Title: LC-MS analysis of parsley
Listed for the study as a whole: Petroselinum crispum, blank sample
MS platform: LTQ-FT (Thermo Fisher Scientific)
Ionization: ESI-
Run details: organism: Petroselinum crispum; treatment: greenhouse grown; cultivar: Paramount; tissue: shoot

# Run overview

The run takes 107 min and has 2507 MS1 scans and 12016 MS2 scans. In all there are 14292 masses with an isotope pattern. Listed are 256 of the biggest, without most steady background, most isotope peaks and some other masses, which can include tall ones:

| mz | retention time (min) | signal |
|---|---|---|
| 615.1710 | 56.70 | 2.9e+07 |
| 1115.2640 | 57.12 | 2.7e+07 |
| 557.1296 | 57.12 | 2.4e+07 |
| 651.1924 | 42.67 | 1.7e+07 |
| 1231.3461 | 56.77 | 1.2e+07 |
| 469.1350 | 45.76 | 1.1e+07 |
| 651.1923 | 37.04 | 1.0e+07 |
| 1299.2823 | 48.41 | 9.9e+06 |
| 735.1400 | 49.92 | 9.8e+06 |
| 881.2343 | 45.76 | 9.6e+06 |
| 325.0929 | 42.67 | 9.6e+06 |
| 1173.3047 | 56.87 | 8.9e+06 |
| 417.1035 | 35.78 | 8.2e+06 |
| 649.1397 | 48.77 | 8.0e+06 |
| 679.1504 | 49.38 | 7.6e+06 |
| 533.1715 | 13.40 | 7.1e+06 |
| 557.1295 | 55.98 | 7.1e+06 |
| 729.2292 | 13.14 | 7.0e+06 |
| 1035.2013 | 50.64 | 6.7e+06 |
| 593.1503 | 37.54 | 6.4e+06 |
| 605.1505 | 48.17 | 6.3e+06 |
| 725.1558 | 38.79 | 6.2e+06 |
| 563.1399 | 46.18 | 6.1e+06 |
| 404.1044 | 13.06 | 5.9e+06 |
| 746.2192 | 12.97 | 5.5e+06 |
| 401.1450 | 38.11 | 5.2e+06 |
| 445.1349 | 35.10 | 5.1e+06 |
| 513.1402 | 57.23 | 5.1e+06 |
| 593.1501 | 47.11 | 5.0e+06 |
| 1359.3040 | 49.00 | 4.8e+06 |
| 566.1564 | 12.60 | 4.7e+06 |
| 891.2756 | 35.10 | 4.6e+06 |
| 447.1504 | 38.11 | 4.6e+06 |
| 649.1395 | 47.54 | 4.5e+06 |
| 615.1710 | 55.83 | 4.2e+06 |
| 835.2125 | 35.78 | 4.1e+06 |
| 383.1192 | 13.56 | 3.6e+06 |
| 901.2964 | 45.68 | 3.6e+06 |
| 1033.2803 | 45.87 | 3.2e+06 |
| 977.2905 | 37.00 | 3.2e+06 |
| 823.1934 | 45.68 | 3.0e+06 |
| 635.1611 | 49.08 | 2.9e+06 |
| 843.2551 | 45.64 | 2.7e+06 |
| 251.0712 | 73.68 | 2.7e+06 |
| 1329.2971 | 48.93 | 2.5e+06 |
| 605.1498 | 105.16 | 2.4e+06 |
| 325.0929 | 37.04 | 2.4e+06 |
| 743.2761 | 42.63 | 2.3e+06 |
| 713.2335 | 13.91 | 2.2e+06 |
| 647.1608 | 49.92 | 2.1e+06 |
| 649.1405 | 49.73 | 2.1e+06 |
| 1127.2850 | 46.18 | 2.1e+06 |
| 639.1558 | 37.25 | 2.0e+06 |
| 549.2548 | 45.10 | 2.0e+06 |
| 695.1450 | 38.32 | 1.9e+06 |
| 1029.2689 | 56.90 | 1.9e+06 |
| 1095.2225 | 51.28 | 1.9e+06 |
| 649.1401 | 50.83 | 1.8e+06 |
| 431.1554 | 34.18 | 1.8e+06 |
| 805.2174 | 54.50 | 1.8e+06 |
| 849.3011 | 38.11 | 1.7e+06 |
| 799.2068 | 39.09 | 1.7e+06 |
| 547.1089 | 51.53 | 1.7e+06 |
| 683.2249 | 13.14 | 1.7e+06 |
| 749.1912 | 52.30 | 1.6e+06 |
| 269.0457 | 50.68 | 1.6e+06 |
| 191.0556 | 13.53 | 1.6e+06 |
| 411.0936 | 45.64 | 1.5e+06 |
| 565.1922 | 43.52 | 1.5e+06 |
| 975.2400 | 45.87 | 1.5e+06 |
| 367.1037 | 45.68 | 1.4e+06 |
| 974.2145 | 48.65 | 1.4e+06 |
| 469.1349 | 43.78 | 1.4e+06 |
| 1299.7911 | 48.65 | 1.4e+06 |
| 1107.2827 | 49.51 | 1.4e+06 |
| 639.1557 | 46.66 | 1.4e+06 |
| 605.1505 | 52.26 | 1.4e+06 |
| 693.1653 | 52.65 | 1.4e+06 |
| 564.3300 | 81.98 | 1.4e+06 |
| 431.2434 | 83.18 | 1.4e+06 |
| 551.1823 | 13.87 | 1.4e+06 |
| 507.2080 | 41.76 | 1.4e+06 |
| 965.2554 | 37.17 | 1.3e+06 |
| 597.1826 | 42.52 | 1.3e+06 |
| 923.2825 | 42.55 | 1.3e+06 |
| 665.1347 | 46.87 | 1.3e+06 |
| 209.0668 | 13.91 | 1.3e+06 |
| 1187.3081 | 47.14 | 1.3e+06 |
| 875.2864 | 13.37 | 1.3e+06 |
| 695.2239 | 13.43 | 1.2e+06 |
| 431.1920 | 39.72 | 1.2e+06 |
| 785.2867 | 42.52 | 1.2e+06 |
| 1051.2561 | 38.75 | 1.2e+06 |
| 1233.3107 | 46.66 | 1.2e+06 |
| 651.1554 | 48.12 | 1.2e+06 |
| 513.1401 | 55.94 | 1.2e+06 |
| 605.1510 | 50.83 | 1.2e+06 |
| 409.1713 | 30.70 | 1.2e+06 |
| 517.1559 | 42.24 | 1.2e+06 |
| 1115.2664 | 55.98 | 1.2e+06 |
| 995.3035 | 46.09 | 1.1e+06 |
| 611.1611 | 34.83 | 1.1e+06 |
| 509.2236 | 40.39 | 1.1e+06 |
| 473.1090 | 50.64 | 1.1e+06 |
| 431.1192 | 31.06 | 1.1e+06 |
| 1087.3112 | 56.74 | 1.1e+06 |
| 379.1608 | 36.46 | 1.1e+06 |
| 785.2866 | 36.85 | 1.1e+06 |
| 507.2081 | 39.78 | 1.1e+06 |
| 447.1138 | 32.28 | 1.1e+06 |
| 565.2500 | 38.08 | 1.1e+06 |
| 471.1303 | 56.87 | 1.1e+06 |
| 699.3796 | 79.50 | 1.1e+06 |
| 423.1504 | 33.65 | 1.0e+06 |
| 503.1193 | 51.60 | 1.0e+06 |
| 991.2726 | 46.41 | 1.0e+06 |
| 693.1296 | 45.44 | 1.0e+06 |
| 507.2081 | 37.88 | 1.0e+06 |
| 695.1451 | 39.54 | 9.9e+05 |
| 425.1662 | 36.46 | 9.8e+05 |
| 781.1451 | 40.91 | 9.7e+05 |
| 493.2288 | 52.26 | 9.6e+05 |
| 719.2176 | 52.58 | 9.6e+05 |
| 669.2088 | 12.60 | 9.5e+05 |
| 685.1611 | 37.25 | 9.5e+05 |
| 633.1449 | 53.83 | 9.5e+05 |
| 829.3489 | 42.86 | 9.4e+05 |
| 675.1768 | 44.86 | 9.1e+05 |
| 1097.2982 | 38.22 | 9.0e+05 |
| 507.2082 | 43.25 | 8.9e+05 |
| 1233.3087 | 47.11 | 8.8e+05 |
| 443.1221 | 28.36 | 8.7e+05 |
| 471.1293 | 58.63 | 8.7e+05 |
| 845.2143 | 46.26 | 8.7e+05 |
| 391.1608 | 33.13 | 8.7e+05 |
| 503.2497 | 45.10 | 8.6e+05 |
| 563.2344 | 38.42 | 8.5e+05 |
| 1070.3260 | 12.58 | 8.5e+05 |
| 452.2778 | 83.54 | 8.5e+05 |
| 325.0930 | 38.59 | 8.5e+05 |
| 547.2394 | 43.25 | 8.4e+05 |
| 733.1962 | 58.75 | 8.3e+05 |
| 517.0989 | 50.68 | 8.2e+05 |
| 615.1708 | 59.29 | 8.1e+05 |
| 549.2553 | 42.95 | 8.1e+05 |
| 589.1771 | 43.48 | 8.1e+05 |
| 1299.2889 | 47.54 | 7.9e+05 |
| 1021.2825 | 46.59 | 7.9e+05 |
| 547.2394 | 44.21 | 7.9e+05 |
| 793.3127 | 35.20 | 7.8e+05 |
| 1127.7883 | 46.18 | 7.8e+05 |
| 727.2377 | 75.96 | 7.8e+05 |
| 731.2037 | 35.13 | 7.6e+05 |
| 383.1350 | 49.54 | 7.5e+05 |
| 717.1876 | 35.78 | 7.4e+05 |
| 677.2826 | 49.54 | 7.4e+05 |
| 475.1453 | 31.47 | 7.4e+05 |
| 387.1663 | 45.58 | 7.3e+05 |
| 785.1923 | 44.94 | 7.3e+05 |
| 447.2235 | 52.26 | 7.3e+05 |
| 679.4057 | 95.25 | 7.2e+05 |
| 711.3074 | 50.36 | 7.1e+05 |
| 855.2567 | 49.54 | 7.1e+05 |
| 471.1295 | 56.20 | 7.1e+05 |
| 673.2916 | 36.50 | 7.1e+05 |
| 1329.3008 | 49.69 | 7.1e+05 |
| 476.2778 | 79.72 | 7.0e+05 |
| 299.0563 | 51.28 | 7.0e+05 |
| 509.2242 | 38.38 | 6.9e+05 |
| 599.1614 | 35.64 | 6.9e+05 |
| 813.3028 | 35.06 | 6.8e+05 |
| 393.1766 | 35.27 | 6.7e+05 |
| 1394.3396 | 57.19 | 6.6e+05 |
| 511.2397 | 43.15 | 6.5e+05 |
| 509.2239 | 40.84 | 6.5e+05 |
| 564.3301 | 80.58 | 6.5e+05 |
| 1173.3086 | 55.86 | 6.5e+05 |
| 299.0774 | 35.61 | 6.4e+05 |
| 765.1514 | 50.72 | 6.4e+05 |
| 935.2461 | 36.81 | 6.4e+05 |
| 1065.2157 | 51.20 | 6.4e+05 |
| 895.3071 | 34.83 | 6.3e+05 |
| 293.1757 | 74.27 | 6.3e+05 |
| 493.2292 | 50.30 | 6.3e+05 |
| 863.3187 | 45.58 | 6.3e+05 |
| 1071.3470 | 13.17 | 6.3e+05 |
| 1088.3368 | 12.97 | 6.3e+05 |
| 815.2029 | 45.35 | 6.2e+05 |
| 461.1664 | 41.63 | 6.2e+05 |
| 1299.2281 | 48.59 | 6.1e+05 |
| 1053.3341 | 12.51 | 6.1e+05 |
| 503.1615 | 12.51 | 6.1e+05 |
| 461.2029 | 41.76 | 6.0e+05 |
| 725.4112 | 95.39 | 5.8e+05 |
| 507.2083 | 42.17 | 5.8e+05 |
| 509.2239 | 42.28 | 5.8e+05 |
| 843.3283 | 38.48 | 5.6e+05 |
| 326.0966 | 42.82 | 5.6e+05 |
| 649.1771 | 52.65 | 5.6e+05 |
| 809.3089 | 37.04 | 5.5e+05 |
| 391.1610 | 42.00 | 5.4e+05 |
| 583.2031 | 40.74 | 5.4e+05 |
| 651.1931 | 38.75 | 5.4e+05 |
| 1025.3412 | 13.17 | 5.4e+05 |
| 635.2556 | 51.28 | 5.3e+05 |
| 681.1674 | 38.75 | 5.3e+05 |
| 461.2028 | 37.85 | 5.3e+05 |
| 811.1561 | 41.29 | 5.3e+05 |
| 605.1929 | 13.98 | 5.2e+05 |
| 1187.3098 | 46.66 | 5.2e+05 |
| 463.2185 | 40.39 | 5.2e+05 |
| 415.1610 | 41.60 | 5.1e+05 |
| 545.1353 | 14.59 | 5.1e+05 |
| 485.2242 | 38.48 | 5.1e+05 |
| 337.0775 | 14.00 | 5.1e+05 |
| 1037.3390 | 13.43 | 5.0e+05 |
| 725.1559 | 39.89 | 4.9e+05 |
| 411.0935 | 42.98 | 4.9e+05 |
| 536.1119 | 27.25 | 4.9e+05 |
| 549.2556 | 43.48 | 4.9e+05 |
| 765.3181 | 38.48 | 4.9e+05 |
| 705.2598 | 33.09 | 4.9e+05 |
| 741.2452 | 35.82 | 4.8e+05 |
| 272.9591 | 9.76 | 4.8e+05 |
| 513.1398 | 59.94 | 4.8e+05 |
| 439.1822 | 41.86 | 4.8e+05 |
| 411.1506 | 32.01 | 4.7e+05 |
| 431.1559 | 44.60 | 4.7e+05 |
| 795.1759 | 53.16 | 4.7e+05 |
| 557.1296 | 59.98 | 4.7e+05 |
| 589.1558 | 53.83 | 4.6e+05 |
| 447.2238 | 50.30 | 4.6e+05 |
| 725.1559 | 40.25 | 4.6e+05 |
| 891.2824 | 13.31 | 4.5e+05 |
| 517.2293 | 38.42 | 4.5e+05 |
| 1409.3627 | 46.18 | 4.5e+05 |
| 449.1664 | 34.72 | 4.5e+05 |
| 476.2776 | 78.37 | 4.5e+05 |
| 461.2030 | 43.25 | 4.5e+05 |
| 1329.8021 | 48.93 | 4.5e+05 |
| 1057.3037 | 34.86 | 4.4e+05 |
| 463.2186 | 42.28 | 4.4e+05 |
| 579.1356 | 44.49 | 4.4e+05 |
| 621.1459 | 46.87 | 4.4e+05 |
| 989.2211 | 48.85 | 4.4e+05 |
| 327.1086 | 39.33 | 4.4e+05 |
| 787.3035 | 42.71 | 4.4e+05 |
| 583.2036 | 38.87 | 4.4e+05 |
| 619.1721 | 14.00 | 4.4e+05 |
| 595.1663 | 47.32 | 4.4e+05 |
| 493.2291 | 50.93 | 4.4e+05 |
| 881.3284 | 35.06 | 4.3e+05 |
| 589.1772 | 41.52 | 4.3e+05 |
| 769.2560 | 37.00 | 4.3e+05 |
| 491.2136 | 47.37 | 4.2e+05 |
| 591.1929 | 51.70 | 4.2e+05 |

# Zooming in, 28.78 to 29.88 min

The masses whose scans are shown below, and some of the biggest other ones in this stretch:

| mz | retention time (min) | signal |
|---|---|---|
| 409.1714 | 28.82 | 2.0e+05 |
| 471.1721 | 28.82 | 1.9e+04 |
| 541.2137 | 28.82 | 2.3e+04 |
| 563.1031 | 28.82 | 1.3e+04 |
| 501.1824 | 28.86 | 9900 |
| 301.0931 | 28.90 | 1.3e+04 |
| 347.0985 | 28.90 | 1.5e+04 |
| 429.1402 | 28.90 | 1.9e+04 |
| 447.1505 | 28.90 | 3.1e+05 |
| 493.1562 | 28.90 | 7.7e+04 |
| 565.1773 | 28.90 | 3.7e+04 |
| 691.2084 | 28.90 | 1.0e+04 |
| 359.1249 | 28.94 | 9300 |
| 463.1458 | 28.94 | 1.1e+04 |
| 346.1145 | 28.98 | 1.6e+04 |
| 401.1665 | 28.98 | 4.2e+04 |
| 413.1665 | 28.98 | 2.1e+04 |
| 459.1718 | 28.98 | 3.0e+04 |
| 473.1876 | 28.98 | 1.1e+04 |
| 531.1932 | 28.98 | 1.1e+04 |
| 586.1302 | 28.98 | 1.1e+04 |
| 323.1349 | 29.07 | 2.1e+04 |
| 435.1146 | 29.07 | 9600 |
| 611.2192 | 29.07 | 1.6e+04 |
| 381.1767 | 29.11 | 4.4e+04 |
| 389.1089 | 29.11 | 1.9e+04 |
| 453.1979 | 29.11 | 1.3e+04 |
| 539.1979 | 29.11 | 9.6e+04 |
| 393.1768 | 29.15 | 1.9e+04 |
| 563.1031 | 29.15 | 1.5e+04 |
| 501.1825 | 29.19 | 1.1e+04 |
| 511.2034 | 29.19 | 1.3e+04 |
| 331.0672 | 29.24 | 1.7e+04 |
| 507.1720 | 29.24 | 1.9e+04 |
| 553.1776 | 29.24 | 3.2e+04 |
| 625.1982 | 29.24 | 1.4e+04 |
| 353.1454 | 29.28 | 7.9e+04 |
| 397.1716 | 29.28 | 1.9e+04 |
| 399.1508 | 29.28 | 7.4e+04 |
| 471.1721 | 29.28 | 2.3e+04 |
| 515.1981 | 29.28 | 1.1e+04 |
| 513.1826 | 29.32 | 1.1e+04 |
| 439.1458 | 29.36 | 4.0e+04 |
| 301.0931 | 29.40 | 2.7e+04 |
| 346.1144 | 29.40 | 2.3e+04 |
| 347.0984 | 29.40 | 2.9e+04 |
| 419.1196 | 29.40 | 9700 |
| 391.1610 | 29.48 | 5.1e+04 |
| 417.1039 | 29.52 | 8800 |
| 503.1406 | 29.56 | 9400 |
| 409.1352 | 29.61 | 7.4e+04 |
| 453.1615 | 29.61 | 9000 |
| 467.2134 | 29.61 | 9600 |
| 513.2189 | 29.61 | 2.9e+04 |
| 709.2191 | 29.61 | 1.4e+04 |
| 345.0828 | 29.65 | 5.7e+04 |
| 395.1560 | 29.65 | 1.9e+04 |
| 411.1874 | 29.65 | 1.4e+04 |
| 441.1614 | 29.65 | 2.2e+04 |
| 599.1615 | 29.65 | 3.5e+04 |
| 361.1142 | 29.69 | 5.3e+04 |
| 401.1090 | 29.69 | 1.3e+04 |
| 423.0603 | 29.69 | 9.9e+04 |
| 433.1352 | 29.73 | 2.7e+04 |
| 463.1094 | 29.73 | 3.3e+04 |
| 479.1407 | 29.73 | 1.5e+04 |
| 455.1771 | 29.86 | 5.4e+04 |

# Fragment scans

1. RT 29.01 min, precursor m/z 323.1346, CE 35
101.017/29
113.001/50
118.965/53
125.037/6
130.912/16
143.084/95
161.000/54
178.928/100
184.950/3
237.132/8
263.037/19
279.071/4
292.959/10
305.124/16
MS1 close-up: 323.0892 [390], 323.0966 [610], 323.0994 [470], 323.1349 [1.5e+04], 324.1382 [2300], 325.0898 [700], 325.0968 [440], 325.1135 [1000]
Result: Ion formula probably C13H23O9-. This scan alone may not settle the call. Some main peaks are unassigned, so the spectrum may be mixed.

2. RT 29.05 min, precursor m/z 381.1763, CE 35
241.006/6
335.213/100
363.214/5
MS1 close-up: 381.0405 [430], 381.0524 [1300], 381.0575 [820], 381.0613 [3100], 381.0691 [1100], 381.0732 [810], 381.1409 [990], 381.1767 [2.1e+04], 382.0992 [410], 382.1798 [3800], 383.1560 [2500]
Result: Ion formula probably C16H29O10-. This scan alone may not settle the call. Some main peaks are unassigned, so the spectrum may be mixed.

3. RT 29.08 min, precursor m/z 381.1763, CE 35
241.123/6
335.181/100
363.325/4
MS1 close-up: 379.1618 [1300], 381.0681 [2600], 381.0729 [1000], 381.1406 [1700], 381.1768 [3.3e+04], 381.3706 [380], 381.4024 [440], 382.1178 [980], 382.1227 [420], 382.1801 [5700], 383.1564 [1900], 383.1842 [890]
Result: Ion formula probably C16H29O10-. This scan alone may not settle the call. Some main peaks are unassigned, so the spectrum may be mixed.

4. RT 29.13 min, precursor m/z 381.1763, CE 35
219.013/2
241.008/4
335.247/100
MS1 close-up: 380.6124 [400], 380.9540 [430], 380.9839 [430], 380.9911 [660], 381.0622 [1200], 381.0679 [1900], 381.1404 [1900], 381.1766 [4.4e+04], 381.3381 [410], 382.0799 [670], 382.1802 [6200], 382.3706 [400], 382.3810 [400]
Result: Ion formula probably C16H29O10-. This scan alone may not settle the call. Some main peaks are unassigned, so the spectrum may be mixed.

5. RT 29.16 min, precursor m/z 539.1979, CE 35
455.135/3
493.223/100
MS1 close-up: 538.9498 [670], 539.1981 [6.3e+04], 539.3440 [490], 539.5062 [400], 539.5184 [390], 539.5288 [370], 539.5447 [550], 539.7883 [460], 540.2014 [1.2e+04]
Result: Ion formula probably C22H35O15-. This scan alone may not settle the call. Some main peaks are unassigned, so the spectrum may be mixed.

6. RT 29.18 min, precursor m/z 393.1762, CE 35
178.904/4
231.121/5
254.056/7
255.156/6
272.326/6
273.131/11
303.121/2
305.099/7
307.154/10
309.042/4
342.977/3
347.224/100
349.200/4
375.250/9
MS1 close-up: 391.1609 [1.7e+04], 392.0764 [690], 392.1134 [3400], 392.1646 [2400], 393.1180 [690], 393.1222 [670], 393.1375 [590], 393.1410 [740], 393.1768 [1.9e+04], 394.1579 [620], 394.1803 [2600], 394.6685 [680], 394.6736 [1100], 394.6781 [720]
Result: Ion formula probably C17H29O10-. This scan alone may not settle the call. Some main peaks are unassigned, so the spectrum may be mixed.

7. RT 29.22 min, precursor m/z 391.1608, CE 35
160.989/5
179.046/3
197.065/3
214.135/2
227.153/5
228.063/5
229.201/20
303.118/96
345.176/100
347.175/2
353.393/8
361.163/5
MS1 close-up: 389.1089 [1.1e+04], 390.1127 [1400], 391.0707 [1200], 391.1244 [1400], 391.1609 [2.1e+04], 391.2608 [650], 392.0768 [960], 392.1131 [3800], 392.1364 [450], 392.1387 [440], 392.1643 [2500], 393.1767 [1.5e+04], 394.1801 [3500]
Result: Ion formula probably C17H27O10-. This scan alone may not settle the call. Some main peaks are unassigned, so the spectrum may be mixed.

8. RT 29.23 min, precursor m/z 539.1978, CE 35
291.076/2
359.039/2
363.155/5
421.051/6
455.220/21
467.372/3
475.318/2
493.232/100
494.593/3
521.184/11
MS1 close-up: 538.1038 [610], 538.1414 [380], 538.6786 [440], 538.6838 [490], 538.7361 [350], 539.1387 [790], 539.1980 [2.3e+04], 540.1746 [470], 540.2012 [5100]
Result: Ion formula probably C22H35O15-. This scan alone may not settle the call. Some main peaks are unassigned, so the spectrum may be mixed.

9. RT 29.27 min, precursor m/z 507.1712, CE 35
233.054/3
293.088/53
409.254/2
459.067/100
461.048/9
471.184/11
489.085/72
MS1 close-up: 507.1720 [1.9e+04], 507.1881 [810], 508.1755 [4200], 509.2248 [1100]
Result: Ion formula probably C19H30F3O12-. Another ion of the same compound would help confirm this. Some main peaks are unassigned, so the spectrum may be mixed.

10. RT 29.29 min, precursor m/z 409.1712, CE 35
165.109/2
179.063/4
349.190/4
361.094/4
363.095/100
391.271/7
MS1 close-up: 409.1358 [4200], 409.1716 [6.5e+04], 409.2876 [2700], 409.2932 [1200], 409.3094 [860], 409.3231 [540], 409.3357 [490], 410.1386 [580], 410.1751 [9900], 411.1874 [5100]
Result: The ion is C17H29O11-. This scan alone may not settle the call. Some main peaks are unassigned, so the spectrum may be mixed.

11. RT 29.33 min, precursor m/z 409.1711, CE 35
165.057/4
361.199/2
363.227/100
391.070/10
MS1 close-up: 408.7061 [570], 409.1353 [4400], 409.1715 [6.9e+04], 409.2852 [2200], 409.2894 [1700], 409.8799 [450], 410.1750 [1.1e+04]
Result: The ion is C17H29O11-. This scan alone may not settle the call. Some main peaks are unassigned, so the spectrum may be mixed.

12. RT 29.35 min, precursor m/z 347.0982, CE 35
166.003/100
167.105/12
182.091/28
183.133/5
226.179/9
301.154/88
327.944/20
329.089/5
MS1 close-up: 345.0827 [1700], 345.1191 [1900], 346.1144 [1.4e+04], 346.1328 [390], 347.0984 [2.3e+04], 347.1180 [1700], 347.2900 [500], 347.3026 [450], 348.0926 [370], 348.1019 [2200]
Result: Ion formula probably C14H19O10-. Another ion of the same compound would help confirm this. Some main peaks are unassigned, so the spectrum may be mixed.

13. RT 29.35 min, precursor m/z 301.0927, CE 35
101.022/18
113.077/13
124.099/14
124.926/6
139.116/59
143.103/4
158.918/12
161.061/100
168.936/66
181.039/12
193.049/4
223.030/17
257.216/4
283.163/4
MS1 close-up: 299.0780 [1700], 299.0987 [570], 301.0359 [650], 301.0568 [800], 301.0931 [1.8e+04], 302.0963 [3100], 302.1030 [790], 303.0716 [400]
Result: Ion formula probably C13H17O8-. Some main peaks are unassigned, so the spectrum may be mixed.

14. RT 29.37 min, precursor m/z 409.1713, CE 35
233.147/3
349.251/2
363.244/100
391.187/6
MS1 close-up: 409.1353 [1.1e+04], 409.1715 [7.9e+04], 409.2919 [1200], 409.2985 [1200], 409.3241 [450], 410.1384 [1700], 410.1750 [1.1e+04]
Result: The ion is C17H29O11-. This scan alone may not settle the call. Some main peaks are unassigned, so the spectrum may be mixed.

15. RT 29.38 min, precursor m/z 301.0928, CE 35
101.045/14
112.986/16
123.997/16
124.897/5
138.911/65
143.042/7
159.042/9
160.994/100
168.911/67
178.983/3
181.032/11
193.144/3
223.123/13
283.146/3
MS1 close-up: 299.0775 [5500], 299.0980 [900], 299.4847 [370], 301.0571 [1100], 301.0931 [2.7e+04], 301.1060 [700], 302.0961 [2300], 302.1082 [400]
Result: Ion formula probably C13H17O8-. This scan alone may not settle the call. Some main peaks are unassigned, so the spectrum may be mixed.

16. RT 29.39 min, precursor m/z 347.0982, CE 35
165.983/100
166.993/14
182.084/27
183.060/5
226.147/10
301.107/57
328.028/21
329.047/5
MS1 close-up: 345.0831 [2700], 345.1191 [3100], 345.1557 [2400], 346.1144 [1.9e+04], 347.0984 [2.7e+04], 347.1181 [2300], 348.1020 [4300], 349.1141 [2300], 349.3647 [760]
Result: Ion formula probably C14H19O10-. Another ion of the same compound would help confirm this. Some main peaks are unassigned, so the spectrum may be mixed.

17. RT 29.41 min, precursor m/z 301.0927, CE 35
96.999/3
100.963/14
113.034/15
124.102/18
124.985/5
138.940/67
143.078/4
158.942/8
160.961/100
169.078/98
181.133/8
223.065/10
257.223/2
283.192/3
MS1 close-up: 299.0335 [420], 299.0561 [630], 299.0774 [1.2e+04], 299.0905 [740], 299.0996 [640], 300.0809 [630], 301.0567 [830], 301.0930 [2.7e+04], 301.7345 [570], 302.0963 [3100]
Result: Ion formula probably C13H17O8-. This scan alone may not settle the call. Some main peaks are unassigned, so the spectrum may be mixed.

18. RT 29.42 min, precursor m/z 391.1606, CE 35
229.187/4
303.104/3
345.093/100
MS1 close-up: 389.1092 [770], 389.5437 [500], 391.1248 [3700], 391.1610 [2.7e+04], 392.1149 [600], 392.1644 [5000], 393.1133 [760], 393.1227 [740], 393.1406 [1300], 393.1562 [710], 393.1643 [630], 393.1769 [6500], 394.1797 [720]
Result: Ion formula probably C17H27O10-. Another ion of the same compound would help confirm this. Some main peaks are unassigned, so the spectrum may be mixed.

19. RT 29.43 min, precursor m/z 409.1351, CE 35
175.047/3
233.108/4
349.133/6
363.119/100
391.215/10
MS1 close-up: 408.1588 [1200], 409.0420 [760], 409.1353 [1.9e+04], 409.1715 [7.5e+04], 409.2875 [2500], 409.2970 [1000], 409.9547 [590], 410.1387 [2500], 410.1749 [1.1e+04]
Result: Ion formula probably C16H25O12-. Another ion of the same compound would help confirm this. Some main peaks are unassigned, so the spectrum may be mixed. The spectrum may be mixed.

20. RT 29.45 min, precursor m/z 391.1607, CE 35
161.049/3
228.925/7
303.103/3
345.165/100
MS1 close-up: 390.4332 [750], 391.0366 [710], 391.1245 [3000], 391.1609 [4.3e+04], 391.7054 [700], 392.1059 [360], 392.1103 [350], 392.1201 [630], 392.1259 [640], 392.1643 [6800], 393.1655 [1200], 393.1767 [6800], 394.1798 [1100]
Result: Ion formula probably C17H27O10-. Another ion of the same compound would help confirm this. Some main peaks are unassigned, so the spectrum may be mixed.

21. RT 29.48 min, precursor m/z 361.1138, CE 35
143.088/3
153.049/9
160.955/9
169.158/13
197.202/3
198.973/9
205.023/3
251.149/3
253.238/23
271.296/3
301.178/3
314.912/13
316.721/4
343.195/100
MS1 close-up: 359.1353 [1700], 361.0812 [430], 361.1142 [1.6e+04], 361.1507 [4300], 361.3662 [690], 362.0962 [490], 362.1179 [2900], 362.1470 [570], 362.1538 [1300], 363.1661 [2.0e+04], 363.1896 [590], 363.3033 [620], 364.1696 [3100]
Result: Ion formula probably C15H21O10-. Another ion of the same compound would help confirm this. Some main peaks are unassigned, so the spectrum may be mixed.

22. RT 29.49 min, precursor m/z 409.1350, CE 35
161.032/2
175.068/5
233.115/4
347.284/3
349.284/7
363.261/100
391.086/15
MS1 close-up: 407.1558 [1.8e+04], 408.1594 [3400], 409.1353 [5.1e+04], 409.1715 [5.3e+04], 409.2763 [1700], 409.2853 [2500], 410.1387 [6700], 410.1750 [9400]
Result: Ion formula probably C16H25O12-. Another ion of the same compound would help confirm this. Some main peaks are unassigned, so the spectrum may be mixed. The spectrum may be mixed.

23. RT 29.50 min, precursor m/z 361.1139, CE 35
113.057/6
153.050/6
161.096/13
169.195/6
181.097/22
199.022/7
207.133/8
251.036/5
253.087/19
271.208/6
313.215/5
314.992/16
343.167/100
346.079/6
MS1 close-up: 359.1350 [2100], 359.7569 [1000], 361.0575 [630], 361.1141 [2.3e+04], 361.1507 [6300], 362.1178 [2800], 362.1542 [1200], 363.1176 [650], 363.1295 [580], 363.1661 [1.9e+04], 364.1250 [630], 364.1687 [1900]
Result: Ion formula probably C15H21O10-. Another ion of the same compound would help confirm this. Some main peaks are unassigned, so the spectrum may be mixed.

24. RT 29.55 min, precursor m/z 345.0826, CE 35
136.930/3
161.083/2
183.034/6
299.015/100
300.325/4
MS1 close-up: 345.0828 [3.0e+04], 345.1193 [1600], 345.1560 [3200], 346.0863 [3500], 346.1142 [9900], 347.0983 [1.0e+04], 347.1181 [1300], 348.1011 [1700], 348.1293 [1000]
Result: Formula candidates: C8H18N4O9P-, score 0.08. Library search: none.

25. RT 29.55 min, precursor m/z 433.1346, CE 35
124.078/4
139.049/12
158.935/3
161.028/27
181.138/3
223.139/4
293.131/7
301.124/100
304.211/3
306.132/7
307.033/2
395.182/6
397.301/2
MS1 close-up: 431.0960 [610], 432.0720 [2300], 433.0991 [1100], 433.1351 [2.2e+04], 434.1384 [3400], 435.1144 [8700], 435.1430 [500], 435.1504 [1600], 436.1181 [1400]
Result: Ion formula probably C18H25O12-. This scan alone may not settle the call. Some main peaks are unassigned, so the spectrum may be mixed.

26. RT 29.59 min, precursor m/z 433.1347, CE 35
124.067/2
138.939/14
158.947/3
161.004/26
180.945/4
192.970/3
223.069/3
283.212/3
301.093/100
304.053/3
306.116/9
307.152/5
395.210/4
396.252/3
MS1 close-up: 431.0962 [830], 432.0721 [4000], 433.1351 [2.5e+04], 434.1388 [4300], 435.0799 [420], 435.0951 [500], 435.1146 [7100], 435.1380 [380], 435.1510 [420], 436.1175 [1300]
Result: Ion formula probably C18H25O12-. (p = 0.50).
Fragment ions: 301.093 C13H17O8-

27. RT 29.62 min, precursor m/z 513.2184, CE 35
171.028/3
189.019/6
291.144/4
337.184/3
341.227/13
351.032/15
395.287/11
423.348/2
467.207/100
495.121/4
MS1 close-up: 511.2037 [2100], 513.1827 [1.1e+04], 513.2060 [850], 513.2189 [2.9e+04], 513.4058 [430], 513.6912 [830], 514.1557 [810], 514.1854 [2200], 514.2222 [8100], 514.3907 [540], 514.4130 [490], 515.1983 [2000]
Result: Ion formula probably C21H37O14-.

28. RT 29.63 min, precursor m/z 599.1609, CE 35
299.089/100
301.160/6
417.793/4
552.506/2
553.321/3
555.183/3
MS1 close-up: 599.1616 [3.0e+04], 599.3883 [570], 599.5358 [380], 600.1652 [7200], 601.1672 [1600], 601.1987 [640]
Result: Ion formula probably C26H31O16-. This scan alone may not settle the call.

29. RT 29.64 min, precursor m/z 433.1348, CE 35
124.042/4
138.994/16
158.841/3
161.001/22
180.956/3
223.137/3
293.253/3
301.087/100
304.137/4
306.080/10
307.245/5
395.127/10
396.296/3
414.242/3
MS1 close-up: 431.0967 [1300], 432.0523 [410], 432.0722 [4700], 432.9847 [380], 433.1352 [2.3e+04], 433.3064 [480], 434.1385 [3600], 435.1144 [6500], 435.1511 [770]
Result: The ion is C18H25O12-. This scan alone may not settle the call. Some main peaks are unassigned, so the spectrum may be mixed.

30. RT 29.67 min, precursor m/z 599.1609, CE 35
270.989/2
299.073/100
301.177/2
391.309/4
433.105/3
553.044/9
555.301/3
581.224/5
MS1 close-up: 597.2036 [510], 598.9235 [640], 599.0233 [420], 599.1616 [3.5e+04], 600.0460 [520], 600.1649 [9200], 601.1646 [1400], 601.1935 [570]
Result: Ion formula probably C26H31O16-. This scan alone may not settle the call. (p = 0.78).
Fragment ions: 299.073 C20H11O3-

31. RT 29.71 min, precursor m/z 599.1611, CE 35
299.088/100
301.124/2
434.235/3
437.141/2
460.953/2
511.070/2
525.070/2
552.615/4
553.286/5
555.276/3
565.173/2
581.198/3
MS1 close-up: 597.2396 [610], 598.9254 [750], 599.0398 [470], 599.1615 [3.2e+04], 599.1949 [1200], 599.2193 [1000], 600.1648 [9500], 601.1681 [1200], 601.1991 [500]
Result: Ion formula probably C26H31O16-. (p = 0.59)

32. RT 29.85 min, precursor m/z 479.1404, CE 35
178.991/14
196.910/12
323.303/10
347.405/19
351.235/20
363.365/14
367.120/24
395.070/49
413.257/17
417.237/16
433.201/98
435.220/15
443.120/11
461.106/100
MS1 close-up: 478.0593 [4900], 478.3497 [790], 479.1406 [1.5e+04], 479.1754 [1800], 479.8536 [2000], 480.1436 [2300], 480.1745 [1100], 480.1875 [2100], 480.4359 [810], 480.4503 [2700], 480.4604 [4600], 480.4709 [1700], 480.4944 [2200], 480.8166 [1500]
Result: Ion formula probably C19H27O14-. Another ion of the same compound would help confirm this. Some main peaks are unassigned, so the spectrum may be mixed.

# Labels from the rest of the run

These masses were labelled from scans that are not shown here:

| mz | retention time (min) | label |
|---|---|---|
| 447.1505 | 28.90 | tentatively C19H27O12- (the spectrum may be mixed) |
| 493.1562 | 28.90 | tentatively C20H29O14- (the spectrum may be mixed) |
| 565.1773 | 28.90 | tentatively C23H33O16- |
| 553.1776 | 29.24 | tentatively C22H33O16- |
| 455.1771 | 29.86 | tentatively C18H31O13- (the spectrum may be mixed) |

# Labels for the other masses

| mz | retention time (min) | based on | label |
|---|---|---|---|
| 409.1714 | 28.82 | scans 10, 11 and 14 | probably C17H29O11- (the spectrum may be mixed) |
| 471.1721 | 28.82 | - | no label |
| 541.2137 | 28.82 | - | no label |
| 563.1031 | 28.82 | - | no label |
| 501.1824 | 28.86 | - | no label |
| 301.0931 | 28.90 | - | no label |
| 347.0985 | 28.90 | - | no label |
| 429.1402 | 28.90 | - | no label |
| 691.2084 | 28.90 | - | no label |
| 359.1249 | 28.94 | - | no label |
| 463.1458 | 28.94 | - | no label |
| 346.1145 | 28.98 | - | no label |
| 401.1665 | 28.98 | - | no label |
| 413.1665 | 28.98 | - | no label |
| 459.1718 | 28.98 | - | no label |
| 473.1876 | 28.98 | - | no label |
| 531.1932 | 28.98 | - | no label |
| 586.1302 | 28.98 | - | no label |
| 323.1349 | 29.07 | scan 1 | tentatively C13H23O9- (the spectrum may be mixed) |
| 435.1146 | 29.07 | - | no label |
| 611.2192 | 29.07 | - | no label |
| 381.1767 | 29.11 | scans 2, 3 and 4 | tentatively C16H29O10- (the spectrum may be mixed) |
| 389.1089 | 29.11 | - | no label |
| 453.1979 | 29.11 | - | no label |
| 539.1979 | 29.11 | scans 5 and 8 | tentatively C22H35O15- (the spectrum may be mixed) |
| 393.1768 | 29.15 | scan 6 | tentatively C17H29O10- (the spectrum may be mixed) |
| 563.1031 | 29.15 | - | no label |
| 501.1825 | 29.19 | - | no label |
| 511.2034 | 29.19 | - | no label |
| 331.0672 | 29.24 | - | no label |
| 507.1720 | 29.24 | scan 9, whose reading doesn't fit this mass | no label |
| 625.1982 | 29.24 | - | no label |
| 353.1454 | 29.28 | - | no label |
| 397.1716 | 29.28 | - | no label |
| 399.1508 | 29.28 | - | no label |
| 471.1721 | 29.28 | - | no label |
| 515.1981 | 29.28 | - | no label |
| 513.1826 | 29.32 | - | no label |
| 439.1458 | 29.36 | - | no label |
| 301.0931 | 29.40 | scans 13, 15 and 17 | tentatively C13H17O8- (the spectrum may be mixed) |
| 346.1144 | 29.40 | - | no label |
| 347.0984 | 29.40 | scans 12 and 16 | tentatively C14H19O10- (the spectrum may be mixed) |
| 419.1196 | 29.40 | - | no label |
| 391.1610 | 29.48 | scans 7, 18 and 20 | tentatively C17H27O10- (the spectrum may be mixed) |
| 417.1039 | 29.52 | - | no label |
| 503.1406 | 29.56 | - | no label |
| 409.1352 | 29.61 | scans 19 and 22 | tentatively C16H25O12- (the spectrum may be mixed) |
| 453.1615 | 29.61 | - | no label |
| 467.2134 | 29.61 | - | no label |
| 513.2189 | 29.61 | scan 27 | tentatively C21H37O14- |
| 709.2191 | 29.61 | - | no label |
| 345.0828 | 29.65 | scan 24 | no label |
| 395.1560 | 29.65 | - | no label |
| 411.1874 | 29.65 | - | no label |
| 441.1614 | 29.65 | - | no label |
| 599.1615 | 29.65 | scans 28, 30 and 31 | tentatively C26H31O16- |
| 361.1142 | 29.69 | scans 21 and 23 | tentatively C15H21O10- (the spectrum may be mixed) |
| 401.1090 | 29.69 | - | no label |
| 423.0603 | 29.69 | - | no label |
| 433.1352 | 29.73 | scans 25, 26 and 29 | tentatively C18H25O12- (the spectrum may be mixed) |
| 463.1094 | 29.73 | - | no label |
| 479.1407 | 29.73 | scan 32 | tentatively C19H27O14- (the spectrum may be mixed) |